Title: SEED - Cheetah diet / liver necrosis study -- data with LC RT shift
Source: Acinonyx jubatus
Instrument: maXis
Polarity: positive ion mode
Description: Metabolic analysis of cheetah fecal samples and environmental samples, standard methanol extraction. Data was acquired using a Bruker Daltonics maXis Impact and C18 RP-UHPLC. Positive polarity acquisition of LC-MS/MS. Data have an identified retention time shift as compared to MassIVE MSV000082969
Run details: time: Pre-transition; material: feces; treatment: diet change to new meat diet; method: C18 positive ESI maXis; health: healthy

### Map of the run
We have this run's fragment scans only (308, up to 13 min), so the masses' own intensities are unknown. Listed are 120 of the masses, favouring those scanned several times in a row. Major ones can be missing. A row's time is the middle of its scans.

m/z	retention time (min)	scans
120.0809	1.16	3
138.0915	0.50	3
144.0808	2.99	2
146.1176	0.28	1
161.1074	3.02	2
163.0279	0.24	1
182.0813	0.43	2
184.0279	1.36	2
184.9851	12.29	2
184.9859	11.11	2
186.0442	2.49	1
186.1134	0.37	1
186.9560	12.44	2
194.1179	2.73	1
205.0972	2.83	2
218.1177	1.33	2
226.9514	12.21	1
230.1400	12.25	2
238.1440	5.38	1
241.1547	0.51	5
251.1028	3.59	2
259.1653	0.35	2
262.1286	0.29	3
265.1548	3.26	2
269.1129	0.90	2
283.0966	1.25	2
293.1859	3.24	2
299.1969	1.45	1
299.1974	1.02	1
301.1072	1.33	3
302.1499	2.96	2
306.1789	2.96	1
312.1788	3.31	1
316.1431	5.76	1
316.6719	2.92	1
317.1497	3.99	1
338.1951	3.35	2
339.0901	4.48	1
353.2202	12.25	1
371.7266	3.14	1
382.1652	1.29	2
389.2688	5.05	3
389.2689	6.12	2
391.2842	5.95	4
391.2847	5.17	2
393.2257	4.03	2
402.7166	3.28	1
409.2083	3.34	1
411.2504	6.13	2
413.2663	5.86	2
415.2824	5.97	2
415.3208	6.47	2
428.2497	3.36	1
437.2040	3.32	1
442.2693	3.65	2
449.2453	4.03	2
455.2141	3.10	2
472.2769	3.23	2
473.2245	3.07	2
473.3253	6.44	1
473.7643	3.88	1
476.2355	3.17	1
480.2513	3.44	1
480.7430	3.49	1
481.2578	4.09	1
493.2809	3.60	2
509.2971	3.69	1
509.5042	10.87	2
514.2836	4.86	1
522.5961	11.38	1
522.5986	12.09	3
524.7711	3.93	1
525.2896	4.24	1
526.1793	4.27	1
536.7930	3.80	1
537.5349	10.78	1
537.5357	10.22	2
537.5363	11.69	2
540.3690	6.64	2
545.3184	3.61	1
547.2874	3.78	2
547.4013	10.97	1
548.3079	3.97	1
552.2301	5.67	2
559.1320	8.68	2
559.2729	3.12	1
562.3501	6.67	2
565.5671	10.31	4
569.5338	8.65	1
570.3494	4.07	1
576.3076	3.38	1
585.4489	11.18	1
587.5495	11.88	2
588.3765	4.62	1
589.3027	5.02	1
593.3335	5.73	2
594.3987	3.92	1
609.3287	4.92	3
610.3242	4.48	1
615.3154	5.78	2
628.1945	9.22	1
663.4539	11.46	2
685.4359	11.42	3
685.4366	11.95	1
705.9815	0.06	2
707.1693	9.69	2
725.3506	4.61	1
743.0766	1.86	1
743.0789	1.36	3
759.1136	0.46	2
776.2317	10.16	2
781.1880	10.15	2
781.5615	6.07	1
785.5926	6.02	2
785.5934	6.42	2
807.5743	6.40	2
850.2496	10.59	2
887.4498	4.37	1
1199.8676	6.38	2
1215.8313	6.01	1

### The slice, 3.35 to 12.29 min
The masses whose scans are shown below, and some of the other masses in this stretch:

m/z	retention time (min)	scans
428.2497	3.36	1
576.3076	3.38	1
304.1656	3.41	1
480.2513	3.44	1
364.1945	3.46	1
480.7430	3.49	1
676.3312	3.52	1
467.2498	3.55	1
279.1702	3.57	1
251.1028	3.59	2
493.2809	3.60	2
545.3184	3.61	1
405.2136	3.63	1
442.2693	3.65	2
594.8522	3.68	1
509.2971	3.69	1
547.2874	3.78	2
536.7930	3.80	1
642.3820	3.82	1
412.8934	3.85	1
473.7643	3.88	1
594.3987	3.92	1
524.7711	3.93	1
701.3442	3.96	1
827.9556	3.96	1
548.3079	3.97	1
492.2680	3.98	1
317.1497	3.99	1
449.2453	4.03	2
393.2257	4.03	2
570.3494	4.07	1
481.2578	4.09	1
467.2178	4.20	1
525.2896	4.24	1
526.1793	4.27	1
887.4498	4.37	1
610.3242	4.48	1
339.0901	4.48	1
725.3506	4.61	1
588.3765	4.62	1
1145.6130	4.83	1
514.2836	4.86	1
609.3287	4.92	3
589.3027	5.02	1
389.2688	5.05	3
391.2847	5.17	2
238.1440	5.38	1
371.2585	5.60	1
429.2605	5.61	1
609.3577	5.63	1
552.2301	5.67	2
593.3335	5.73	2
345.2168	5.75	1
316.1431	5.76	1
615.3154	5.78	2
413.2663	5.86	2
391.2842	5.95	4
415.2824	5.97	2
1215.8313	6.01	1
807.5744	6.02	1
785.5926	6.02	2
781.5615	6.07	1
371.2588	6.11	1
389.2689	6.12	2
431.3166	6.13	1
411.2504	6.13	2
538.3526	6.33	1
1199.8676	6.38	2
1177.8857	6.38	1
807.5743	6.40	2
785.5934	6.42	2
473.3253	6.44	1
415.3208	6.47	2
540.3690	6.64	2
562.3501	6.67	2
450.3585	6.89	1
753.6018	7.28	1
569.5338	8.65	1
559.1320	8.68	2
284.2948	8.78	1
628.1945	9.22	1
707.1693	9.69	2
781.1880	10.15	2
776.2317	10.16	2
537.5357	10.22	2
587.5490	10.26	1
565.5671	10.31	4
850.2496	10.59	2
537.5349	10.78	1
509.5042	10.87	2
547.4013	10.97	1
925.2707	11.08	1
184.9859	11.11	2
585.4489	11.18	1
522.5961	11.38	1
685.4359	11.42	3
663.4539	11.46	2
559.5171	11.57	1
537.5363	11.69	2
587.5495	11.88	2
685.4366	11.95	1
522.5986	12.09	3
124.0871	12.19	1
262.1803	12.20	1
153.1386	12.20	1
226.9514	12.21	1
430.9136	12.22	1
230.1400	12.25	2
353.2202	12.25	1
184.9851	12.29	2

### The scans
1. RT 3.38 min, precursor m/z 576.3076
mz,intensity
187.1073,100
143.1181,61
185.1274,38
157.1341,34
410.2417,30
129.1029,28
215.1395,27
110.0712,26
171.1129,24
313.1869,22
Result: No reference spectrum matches. No confident formula. Small ions: 171.1129 C8H15N2O2+, 157.1341 C8H17N2O+, 143.1181 C7H15N2O+, 110.0712 C5H8N3+. Often a marker: 110.0712 (histidine immonium); isomers are possible.

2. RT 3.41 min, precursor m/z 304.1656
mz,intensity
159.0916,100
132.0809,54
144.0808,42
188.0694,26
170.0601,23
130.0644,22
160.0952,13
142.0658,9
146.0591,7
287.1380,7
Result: [M+H]+ of C16H21N3O3; probably tryptophylvaline, CC(C)C(NC(=O)C(N)Cc1c[nH]c2ccccc12)C(=O)O or a near isomer. Class: Carboxylic acids and derivatives.

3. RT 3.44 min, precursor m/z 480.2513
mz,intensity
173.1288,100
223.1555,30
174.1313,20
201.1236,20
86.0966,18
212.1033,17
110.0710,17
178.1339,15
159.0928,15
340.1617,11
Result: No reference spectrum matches. No confident formula. Small ions: 173.1288 C8H17N2O2+, 110.0710 C5H8N3+, 86.0966 C5H12N+. Often a marker: 110.0710 (histidine immonium), 86.0966 (leucine or isoleucine immonium); isomers are possible.

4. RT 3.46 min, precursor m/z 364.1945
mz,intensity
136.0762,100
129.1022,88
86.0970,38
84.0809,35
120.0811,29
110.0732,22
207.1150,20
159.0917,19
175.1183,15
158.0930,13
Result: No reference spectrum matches. No confident formula. Small ions: 136.0762 C8H10NO+, 129.1022 C6H13N2O+, 120.0811 C8H10N+, 86.0970 C5H12N+, 84.0809 C5H10N+. Often a marker: 136.0762 (tyrosine immonium), 120.0811 (phenylalanine immonium), 86.0970 (leucine or isoleucine immonium); isomers are possible.

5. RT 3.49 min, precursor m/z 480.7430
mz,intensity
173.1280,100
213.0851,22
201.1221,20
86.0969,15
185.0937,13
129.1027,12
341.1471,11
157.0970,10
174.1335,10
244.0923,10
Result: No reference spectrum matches. No confident formula. Small ions: 157.0970 C7H13N2O2+, 129.1027 C6H13N2O+, 86.0969 C5H12N+. Often a marker: 86.0969 (leucine or isoleucine immonium); isomers are possible.

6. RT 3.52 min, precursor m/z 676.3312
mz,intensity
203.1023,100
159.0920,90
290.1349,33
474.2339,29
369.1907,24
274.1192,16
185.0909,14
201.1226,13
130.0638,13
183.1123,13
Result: Ion C31H46N7O10+, likely [M+H]+ of C31H45N7O10; structure open. Class: Polypeptides.
Candidates for C31H45N7O10 [M+H]+, with the chance of each:
  0.19 CC(C)C(N)C(=O)NC(C(=O)NC(Cc1c[nH]c2ccccc12)C(=O)NC(CO)C(=O)N1CCCC1C(=O)NC(CO)C(=O)O)C(C)O (in silico)
  0.81 something else

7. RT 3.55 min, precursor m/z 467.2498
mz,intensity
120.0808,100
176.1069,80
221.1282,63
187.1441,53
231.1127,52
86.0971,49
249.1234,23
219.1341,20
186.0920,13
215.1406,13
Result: Ion C22H35N4O7+, likely [M+H]+ of C22H34N4O7; structure open. Class: Polypeptides.
Candidates for C22H34N4O7 [M+H]+, with the chance of each:
  0.16 CC(C)CC(NC(=O)C(NC(=O)C(N)Cc1ccccc1)C(C)O)C(=O)NC(CO)C(=O)O (in silico)
  0.07 CCC(C)C(NC(=O)C(NC(=O)C(N)Cc1ccccc1)C(C)O)C(=O)NC(CO)C(=O)O (in silico)
  0.77 something else

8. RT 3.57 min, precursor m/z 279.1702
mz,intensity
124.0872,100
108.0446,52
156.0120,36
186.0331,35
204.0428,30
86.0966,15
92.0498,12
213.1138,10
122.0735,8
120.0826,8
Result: Ion formula probably C15H23N2O3+.

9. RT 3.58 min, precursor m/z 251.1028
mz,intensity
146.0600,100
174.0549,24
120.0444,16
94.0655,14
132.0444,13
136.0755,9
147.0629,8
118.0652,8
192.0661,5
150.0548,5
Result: Level 3: C12H14N2O4 | [M+H]+ | CC(=O)NC(CC(=O)c1ccccc1N)C(=O)O or isomer

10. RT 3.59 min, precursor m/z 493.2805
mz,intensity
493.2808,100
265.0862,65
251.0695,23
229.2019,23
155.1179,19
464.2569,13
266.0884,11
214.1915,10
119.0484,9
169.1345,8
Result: Ion C28H37N4O4+, likely [M+H]+ of C28H36N4O4; structure open.
Candidates for C28H36N4O4 [M+H]+, with the chance of each:
  0.27 O=C1C2c3cc(ccc3OC2c2ccc(O)cc2)C2CC(O)=NCCCN1CCCCNCCCN2
  0.15 O=C1CC2NCCCNCCCCN(CCCN1)C(=O)C=Cc1ccc(O)c(c1)Oc1ccc2cc1
  0.14 O=C1CC2NCCCNCCCCN(CCCN1)C(=O)C1c3c(cccc32)OC1c1ccc(O)cc1
  0.44 something else

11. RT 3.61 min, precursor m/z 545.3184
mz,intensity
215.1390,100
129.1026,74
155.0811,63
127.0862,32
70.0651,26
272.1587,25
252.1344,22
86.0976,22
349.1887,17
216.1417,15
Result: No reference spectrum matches. No confident formula. Small ions: 155.0811 C7H11N2O2+, 129.1026 C6H13N2O+, 70.0651 C4H8N+. Often a marker: 70.0651 (proline immonium); isomers are possible.

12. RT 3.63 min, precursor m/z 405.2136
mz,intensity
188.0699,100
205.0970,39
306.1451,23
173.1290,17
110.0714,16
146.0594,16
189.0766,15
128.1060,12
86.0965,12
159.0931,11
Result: [M+H]+ of C20H28N4O5; probably CC(C)C(N)C(=O)NC(C(=O)NC(Cc1c[nH]c2ccccc12)C(=O)O)C(C)O or a near isomer. Class: Polypeptides.

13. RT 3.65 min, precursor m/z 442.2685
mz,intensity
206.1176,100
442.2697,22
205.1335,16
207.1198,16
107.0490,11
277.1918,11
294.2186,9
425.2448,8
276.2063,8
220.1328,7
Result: Ion C25H36N3O4+, likely [M+H]+ of C25H35N3O4; structure open. Class: Phenols.
Candidates for C25H35N3O4 [M+H]+, with the chance of each:
  0.11 NCCCCN(CCCNC(=O)CCc1ccc(O)cc1)C(=O)CCc1ccc(O)cc1 (in silico)
  0.05 O=C(CCc1ccc(O)cc1)NCCCCNCCCNC(=O)CCc1ccc(O)cc1 (in silico)
  0.84 something else

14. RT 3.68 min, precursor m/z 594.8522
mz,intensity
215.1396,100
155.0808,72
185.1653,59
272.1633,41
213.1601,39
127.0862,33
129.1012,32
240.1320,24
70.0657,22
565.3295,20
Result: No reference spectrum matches. No confident formula. Small ions: 127.0862 C6H11N2O+, 70.0657 C4H8N+. Often a marker: 70.0657 (proline immonium); isomers are possible.

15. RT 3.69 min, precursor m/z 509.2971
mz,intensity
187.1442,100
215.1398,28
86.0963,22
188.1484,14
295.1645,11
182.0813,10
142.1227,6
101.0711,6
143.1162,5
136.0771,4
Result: Ion C25H41N4O7+, likely [M+H]+ of C25H40N4O7; structure open. Class: Polypeptides.
Candidates for C25H40N4O7 [M+H]+, with the chance of each:
  0.07 CCC(C)C(NC(=O)C(N)C(C)O)C(=O)NC(CC(C)C)C(=O)NC(Cc1ccc(O)cc1)C(=O)O (in silico)
  0.04 CC(C)CC(NC(=O)C(CC(C)C)NC(=O)C(N)C(C)O)C(=O)NC(Cc1ccc(O)cc1)C(=O)O (in silico)
  0.89 something else

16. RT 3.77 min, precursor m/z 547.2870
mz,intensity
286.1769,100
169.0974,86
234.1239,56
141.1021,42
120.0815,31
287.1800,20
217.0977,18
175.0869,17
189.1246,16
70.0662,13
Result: Ion C26H39N6O7+, likely [M+H]+ of C26H38N6O7; structure open. Class: Polypeptides.
Candidates for C26H38N6O7 [M+H]+, with the chance of each:
  0.23 CC(NC(=O)C1CCCN1C(=O)C(Cc1ccccc1)NC(=O)C(N)CC(N)=O)C(=O)NC(C(=O)O)C(C)C (in silico)
  0.77 something else

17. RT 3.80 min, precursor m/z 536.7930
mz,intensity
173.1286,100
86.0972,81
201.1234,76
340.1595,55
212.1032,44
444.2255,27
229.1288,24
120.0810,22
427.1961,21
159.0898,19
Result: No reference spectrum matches. No confident formula. Small ions: 173.1286 C8H17N2O2+, 120.0810 C8H10N+. Often a marker: 120.0810 (phenylalanine immonium); isomers are possible.

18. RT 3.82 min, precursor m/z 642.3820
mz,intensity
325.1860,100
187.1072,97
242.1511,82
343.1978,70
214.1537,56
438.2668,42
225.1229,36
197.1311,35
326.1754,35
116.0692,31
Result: Ion C29H52N7O9+, likely [M+H]+ of C29H51N7O9; structure open.

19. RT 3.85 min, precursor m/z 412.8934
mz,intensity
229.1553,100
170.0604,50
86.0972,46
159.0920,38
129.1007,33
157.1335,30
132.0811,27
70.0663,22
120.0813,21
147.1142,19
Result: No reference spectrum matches. No confident formula. Small ions: 159.0920 C10H11N2+, 157.1335 C8H17N2O+, 132.0811 C9H10N+, 120.0813 C8H10N+. Often a marker: 159.0920 (tryptophan immonium), 120.0813 (phenylalanine immonium); isomers are possible.

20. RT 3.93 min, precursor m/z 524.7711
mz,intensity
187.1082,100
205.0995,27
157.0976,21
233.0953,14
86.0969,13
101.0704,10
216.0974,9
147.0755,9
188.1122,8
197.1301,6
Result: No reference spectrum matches. No confident formula. Small ions: 157.0976 C7H13N2O2+, 86.0969 C5H12N+.

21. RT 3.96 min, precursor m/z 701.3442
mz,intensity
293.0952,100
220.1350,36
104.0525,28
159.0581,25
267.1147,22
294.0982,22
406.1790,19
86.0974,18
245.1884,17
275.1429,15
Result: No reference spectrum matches. No confident formula.

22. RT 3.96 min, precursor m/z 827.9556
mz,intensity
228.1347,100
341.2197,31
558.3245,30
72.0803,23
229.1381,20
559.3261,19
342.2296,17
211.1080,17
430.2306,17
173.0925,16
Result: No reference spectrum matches. No confident formula. Small ions: 173.0925 C7H13N2O3+, 72.0803 C4H10N+.

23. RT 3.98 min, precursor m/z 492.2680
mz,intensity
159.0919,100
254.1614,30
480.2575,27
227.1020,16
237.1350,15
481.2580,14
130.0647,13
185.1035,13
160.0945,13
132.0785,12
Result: Ion formula probably C23H39N3NaO7+. This ion alone may not settle the call.

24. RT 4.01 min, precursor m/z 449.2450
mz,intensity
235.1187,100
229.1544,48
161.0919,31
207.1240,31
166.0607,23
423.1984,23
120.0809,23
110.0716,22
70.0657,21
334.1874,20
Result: Reads as magnesium adduct ion (MgC17H37N4O8+).

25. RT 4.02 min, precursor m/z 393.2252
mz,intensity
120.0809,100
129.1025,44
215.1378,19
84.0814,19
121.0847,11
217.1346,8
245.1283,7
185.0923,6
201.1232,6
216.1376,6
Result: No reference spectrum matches. No confident formula. Small ions: 129.1025 C6H13N2O+, 120.0809 C8H10N+. Often a marker: 120.0809 (phenylalanine immonium); isomers are possible.

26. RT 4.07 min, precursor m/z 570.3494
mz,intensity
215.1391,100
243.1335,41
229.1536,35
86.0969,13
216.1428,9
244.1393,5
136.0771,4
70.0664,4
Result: Ion C27H48N5O8+, likely [M+H]+ of C27H47N5O8; structure open.

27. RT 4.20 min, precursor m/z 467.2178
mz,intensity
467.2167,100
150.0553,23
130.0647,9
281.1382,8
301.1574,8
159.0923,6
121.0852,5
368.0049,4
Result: Ion formula probably C26H31N2O6+.

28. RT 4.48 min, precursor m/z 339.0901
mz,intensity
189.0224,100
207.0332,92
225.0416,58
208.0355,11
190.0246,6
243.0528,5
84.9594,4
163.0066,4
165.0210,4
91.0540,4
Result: Likely siloxane background ion.

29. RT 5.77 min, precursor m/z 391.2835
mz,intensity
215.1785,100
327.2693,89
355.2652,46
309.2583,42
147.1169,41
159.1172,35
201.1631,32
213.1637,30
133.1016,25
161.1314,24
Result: Putatively 12-Ketolithocholic acid (C24H38O4, [M+H]+): CC(CCC(=O)O)C1CCC2C3CCC4CC(O)CCC4(C)C3CC(=O)C12C. Belongs to Lipids and lipid-like molecules > Steroids and steroid derivatives.

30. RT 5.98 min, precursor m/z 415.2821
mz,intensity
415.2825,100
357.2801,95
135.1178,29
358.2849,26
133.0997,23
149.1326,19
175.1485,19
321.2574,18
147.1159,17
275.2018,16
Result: Ion C24H40NaO4+, likely [M+Na]+ of C24H40O4; structure open. Class: Steroids and steroid derivatives.
Candidates for C24H40O4 [M+Na]+, with the chance of each:
  0.27 Deoxycholic acid, CC(CCC(=O)O)C1CCC2C3CCC4CC(O)CCC4(C)C3CC(O)C12C
  0.11 CC(CCC(=O)O)C1CCC2C3CCC4CC(O)CCC4(C)C3C(O)CC12C
  0.06 3beta,4beta-Dihydroxy-5beta-cholan-24-oic acid, CC(CCC(=O)O)C1CCC2C3CCC4C(O)C(O)CCC4(C)C3CCC12C
  0.05 1beta,3alpha-Dihydroxy-5beta-cholan-24-oic Acid, CC(CCC(=O)O)C1CCC2C3CCC4CC(O)CC(O)C4(C)C3CCC12C
  0.05 CC(CC(=O)O)C1CCC2C3C(O)C(C)C4CC(O)CCC4(C)C3CCC12C
  0.46 something else

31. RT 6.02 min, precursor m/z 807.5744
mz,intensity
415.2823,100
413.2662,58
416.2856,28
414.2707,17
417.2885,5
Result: Appears at about the same time as scan 30, and together they fit one molecule, C24H40O4, as [M+Na]+ there and [2M+Na]+ here. That would make the ion C48H80NaO8+.

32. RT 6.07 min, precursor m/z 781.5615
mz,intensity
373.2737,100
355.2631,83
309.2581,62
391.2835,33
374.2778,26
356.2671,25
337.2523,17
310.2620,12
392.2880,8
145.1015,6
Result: Composition C48H77O8+; not identified further. Class: Steroids and steroid derivatives.

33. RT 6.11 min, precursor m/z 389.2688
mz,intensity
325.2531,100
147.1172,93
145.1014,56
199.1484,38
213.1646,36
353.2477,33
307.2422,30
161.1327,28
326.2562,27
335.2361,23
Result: Composition C24H37O4+; not identified further. Class: Steroids and steroid derivatives.

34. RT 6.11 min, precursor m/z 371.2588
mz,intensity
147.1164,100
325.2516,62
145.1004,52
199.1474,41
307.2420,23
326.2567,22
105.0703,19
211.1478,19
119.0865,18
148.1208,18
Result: Composition C24H35O3+; not identified further. Class: Steroids and steroid derivatives.
Candidates for C24H34O3 [M+H]+, with the chance of each:
  0.10 CC(CCC(=O)O)C1CCC2C3C=CC4C=CCCC4(C)C3CC(=O)C12C (in silico)
  0.04 3-Oxo-5beta-chola-8(14),11-dien-24-oic Acid, CC(CCC(=O)O)C1CCC2=C3CCC4CC(=O)CCC4(C)C3C=CC21C
  0.86 something else

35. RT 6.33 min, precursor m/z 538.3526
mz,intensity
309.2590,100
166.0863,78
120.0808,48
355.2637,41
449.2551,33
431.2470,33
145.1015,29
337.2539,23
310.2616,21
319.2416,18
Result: Ion C33H48NO5+, likely [M+H]+ of C33H47NO5; structure open. Class: Steroids and steroid derivatives.
Candidates for C33H47NO5 [M+H]+, with the chance of each:
  0.18 CC(CCC(=O)NC(Cc1ccccc1)C(=O)O)C1CCC2C3CCC4CC(O)CCC4(C)C3CC(=O)C12C (in silico)
  0.82 something else

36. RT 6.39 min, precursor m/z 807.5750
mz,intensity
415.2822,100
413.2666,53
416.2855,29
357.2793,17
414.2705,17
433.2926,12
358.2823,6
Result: Composition C48H80NaO8+; not identified further. Class: Steroids and steroid derivatives.

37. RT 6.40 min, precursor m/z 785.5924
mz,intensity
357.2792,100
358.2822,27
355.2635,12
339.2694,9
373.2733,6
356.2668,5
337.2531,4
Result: Composition C48H81O8+; not identified further. Class: Steroids and steroid derivatives.

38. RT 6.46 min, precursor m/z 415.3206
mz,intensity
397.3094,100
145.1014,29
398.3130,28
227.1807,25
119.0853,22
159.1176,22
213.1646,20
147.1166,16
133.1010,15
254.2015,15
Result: C27H46O5, seen as [M+H-2H2O]+. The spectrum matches trihydroxycholestanoic acid, CC(CCCC(C)C1CCC2C3C(O)CC4CC(O)CCC4(C)C3CC(O)C12C)C(=O)O (MSI level 2). Compound class: Steroids and steroid derivatives.

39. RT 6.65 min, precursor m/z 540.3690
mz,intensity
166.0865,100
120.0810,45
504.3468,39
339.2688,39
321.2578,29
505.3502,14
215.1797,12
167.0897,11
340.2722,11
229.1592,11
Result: [M+H]+, C33H49NO5, CC(CCC(=O)NC(Cc1ccccc1)C(=O)O)C1CCC2C3CCC4CC(O)CCC4(C)C3CC(O)C12C, Phe-DCA [level 2] The isomer Phenylalanine conjugated chenodeoxycholic acid (CC(CCC(=O)NC(Cc1ccccc1)C(=O)O)C1CCC2C3C(O)CC4CC(O)CCC4(C)C3CCC12C) fits about as well.

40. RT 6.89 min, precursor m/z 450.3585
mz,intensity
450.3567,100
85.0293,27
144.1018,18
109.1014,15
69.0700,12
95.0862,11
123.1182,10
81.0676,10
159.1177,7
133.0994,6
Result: Composition C27H48NO4+; not identified further. Class: Prenol lipids.

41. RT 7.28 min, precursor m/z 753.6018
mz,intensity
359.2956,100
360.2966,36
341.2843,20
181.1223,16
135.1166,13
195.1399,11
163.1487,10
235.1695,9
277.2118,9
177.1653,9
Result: Composition C48H81O6+; not identified further. Class: Steroids and steroid derivatives.

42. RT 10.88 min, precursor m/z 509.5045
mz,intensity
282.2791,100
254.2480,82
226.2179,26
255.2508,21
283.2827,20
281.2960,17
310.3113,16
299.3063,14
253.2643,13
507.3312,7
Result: Ion C32H65N2O2+, likely [M+H]+ of C32H64N2O2; structure open. Class: Fatty Acyls.
Candidates for C32H64N2O2 [M+H]+, with the chance of each:
  0.50 N-[2-(tetradecanoylamino)ethyl]hexadecanamide, CCCCCCCCCCCCCCCC(=O)NCCNC(=O)CCCCCCCCCCCCC
  0.50 something else

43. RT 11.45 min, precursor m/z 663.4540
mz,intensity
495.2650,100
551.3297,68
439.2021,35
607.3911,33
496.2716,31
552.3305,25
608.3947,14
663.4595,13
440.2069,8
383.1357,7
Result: Neutral formula C42H63O4P ([M+H]+); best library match Tris(2,4-di-tert-butylphenyl)phosphate, SMILES CC(C)(C)c1ccc(OP(=O)(Oc2ccc(C(C)(C)C)cc2C(C)(C)C)Oc2ccc(C(C)(C)C)cc2C(C)(C)C)c(C(C)(C)C)c1. Belongs to Organic acids and derivatives > Organic phosphoric acids and derivatives.

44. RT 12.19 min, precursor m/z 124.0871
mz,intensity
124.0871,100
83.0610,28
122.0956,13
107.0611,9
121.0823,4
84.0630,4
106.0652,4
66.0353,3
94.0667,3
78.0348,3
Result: Composition C6H10N3+; not identified further. Possibly formed in the source.

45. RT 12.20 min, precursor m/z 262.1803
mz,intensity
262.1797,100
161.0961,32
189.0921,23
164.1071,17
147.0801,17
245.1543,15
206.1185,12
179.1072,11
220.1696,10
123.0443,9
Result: Composition C16H24NO2+; not identified further.

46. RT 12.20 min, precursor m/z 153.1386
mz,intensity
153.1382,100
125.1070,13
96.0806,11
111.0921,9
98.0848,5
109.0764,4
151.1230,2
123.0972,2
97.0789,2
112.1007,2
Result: Composition C9H17N2+; not identified further. Class: Azepanes.

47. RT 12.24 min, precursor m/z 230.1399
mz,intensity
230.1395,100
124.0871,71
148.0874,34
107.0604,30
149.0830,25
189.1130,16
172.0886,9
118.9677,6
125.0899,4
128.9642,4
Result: Composition C12H16N5+; not identified further. Class: Diazines.

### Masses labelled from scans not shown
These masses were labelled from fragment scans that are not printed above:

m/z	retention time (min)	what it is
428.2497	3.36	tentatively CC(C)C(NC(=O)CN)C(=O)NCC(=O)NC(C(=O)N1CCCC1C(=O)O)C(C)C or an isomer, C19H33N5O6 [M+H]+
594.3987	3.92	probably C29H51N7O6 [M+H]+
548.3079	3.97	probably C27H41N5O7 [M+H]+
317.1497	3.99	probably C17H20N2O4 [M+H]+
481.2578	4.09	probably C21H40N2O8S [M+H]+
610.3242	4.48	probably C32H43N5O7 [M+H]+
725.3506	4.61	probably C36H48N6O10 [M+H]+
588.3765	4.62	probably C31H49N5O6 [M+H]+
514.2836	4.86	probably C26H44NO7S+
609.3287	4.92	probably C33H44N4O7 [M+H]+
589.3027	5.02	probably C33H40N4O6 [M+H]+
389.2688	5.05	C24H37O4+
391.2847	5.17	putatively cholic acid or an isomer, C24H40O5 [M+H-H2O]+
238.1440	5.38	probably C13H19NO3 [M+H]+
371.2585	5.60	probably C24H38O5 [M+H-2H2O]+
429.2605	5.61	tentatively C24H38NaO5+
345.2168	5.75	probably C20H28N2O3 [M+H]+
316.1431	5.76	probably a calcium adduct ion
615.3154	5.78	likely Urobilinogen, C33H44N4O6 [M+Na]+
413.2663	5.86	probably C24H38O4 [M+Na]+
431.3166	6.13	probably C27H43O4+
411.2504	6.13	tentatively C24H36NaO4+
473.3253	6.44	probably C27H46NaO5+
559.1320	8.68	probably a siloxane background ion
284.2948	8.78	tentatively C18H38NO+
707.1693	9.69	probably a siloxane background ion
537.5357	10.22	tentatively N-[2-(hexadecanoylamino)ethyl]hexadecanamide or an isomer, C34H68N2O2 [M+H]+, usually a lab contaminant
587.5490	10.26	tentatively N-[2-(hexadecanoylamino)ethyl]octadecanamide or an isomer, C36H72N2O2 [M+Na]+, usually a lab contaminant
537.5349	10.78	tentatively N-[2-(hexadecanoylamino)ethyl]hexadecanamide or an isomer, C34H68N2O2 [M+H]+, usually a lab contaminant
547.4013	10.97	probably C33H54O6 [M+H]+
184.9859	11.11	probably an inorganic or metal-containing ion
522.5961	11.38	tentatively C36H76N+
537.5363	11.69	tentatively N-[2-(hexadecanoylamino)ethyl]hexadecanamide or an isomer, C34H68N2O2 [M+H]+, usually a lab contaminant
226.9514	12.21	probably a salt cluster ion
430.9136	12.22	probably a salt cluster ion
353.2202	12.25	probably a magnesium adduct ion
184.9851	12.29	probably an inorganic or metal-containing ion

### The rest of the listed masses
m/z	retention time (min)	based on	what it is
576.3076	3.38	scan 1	no label
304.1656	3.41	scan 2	likely tryptophylvaline or an isomer, C16H21N3O3 [M+H]+
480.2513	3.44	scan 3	no label
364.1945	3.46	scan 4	no label
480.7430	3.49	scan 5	no label
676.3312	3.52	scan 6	probably C31H45N7O10 [M+H]+
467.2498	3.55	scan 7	probably C22H34N4O7 [M+H]+
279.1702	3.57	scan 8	tentatively C15H23N2O3+
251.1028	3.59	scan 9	tentatively CC(=O)NC(CC(=O)c1ccccc1N)C(=O)O or an isomer, C12H14N2O4 [M+H]+
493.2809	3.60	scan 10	probably C28H36N4O4 [M+H]+
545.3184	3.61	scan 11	no label
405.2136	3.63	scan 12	likely CC(C)C(N)C(=O)NC(C(=O)NC(Cc1c[nH]c2ccccc12)C(=O)O)C(C)O or an isomer, C20H28N4O5 [M+H]+
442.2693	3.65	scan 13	probably C25H35N3O4 [M+H]+
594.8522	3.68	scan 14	no label
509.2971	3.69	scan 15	probably C25H40N4O7 [M+H]+
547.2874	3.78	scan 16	probably C26H38N6O7 [M+H]+
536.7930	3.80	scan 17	no label
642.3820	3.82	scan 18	probably C29H51N7O9 [M+H]+
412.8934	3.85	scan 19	no label
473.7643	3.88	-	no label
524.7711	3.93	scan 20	no label
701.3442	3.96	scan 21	no label
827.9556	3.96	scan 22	no label
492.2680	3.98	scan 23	tentatively C23H39N3NaO7+
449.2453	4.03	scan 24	probably a magnesium adduct ion
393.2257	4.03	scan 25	no label
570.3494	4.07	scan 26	probably C27H47N5O8 [M+H]+
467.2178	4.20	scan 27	tentatively C26H31N2O6+
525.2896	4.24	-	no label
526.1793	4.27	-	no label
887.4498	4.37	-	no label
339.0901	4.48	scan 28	probably a siloxane background ion
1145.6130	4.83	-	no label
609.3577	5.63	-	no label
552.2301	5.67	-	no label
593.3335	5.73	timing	probably [M+H]+ of the molecule that gives 615.3154 (likely Urobilinogen)
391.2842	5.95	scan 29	putatively 12-Ketolithocholic acid, C24H38O4 [M+H]+
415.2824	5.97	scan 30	probably C24H40O4 [M+Na]+
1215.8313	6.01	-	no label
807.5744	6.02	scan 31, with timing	probably [2M+Na]+ of the molecule that gives 415.2824 (C24H40O4)
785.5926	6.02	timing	probably [2M+H]+ of the molecule that gives 415.2824 (C24H40O4)
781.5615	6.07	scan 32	C48H77O8+
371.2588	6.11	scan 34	C24H35O3+
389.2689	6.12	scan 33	C24H37O4+
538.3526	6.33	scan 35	probably C33H47NO5 [M+H]+
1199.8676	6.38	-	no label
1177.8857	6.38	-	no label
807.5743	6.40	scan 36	C48H80NaO8+
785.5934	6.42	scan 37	C48H81O8+
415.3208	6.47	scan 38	putatively trihydroxycholestanoic acid, C27H46O5 [M+H-2H2O]+
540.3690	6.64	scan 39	putatively Phe-DCA or an isomer, C33H49NO5 [M+H]+
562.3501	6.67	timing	probably [M+Na]+ of the molecule that gives 540.3690 (putatively Phe-DCA or an isomer)
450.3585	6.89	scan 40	C27H48NO4+
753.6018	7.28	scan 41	C48H81O6+
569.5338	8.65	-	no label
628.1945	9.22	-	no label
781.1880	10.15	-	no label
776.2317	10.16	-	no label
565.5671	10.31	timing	probably [M+H]+ of the molecule that gives 587.5490 (tentatively N-[2-(hexadecanoylamino)ethyl]octadecanamide or an isomer), usually a lab contaminant
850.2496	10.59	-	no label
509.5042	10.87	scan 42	probably C32H64N2O2 [M+H]+
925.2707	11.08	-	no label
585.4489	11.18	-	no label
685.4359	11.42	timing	probably [M+Na]+ of the molecule that gives 663.4539 (putatively Tris(2,4-di-tert-butylphenyl)phosphate), usually a lab contaminant
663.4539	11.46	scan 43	putatively Tris(2,4-di-tert-butylphenyl)phosphate, C42H63O4P [M+H]+, usually a lab contaminant
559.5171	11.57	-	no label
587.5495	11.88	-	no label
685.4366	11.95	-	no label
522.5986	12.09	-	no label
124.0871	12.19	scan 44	C6H10N3+
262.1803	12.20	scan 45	C16H24NO2+
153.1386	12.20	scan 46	C9H17N2+
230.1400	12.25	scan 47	C12H16N5+

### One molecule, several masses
- At 5.78 min, 2 masses probably come from one molecule, likely Urobilinogen (C33H44N4O6): 615.3154 [M+Na]+ and 593.3335 [M+H]+.
- At 5.97 min, 3 masses probably come from one molecule, C24H40O4: 415.2824 [M+Na]+, 785.5926 [2M+H]+ and 807.5744 [2M+Na]+.
- At 6.64 min, 2 masses probably come from one molecule, putatively Phe-DCA or an isomer (C33H49NO5): 540.3690 [M+H]+ and 562.3501 [M+Na]+.
- At 10.26 min, 2 masses probably come from one molecule, tentatively N-[2-(hexadecanoylamino)ethyl]octadecanamide or an isomer (C36H72N2O2), usually a lab contaminant: 587.5490 [M+Na]+ and 565.5671 [M+H]+.
- At 11.46 min, 2 masses probably come from one molecule, putatively Tris(2,4-di-tert-butylphenyl)phosphate (C42H63O4P), usually a lab contaminant: 663.4539 [M+H]+ and 685.4359 [M+Na]+.